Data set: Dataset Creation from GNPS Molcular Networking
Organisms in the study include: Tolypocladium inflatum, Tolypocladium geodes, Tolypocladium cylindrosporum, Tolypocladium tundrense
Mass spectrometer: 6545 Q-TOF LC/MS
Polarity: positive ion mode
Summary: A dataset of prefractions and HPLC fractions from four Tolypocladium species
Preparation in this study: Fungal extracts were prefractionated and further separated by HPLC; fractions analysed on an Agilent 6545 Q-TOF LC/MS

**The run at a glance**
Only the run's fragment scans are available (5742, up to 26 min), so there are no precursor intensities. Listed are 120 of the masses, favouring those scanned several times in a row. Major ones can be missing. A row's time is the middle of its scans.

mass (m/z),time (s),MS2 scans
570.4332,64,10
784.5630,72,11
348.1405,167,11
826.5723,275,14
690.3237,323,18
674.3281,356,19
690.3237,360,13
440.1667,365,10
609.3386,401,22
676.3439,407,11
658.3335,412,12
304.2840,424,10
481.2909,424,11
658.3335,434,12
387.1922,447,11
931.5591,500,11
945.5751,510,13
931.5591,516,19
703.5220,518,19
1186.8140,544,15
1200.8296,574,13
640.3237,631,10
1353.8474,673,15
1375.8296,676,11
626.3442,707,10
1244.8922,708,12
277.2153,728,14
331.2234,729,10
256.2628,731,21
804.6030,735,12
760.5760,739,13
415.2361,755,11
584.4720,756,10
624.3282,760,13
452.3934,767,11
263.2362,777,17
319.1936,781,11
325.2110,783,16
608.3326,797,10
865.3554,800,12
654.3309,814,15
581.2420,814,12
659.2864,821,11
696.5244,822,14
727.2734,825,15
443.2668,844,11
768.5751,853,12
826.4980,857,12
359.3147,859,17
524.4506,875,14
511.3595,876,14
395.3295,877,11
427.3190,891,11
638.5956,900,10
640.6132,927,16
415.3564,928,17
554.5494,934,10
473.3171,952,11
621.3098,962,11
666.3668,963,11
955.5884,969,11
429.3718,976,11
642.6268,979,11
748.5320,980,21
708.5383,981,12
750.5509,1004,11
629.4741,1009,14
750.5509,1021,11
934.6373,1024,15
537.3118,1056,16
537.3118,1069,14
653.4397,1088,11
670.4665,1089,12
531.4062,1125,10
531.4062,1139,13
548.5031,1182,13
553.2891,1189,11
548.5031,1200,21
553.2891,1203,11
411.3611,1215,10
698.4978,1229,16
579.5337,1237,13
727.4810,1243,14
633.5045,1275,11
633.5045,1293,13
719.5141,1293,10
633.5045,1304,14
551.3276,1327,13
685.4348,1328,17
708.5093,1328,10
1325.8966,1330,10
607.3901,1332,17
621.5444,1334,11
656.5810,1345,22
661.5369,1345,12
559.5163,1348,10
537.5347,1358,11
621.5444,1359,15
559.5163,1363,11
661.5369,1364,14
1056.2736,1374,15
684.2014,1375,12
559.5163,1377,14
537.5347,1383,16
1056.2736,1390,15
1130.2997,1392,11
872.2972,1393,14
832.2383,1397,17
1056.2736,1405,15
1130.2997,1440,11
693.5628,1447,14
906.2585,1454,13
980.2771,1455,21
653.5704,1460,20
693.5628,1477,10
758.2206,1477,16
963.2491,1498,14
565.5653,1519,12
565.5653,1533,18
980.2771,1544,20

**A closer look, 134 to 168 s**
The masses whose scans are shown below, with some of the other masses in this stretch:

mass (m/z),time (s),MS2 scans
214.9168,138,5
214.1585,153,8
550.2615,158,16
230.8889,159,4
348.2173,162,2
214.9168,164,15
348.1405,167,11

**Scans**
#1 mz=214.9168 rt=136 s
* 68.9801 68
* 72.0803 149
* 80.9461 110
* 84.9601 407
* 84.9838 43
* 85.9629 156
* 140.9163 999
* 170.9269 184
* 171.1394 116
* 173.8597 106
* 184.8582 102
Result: Likely inorganic or metal-containing ion.

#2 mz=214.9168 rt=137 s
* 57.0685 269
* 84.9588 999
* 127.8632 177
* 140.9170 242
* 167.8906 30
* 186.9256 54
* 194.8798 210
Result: Likely inorganic or metal-containing ion.

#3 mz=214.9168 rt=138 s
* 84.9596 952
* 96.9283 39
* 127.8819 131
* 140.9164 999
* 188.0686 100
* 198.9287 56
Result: Likely inorganic or metal-containing ion.

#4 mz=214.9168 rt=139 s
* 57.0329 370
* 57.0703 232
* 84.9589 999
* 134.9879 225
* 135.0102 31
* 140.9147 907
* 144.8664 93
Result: Likely inorganic or metal-containing ion.

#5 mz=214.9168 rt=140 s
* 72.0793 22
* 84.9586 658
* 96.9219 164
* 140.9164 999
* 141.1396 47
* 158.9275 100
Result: Likely inorganic or metal-containing ion.

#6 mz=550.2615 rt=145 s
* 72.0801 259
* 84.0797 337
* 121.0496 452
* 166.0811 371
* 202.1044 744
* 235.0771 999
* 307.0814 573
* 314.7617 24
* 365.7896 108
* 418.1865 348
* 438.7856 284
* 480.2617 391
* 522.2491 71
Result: Fragments with one fitting formula: 84.0797 C5H10N+, 72.0801 C4H10N+. Often a marker: 84.0797 (lysine or pipecolate immonium); isomers are possible.

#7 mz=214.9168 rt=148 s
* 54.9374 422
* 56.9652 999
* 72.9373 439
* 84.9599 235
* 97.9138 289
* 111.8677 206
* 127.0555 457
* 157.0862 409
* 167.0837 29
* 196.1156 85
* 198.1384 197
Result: Likely inorganic or metal-containing ion.

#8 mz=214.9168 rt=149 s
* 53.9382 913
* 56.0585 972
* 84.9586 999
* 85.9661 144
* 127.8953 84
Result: Likely inorganic or metal-containing ion.

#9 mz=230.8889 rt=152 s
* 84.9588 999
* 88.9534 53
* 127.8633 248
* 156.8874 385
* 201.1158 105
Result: Likely inorganic or metal-containing ion. A better scan would help confirm this.

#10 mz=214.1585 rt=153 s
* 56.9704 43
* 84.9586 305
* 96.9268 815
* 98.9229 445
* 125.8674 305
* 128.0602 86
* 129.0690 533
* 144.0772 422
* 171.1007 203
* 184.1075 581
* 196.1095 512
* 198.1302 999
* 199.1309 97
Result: Tentative composition C15H20N+. This spectrum alone may not be enough to confirm it. Much of the strong signal is not assigned to this ion.

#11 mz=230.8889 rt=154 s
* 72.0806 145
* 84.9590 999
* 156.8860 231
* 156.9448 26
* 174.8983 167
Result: Likely inorganic or metal-containing ion.

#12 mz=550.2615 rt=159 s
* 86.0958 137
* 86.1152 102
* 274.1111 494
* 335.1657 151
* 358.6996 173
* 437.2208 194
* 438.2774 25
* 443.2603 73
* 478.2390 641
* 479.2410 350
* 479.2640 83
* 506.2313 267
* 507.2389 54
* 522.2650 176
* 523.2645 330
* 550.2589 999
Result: Losses from the precursor: CO to 522.2650. Fragments with one fitting formula: 86.0958 C5H12N+. Often a marker: 86.0958 (leucine or isoleucine immonium); isomers are possible.

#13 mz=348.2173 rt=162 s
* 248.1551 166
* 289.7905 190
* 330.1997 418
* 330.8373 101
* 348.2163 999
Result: Tentative composition C20H30NO4+.

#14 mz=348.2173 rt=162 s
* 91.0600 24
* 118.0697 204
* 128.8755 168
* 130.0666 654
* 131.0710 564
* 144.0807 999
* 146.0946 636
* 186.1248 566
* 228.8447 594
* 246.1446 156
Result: Fragments with one fitting formula: 144.0807 C10H10N+, 131.0710 C6H11O3+.

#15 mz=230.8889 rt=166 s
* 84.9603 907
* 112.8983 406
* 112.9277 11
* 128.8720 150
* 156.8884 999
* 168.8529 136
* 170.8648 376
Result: Likely inorganic or metal-containing ion.

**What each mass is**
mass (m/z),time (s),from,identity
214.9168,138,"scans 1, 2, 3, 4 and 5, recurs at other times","probably an inorganic or metal-containing ion (perhaps background, or a peak's tail)"
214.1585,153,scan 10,tentatively C15H20N+ (the spectrum may be mixed)
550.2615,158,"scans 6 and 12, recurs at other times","no label (perhaps background, or a peak's tail)"
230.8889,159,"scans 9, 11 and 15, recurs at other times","probably an inorganic or metal-containing ion (perhaps background, or a peak's tail)"
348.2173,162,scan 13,tentatively C20H30NO4+
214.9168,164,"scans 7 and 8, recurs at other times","probably an inorganic or metal-containing ion (perhaps background, or a peak's tail)"
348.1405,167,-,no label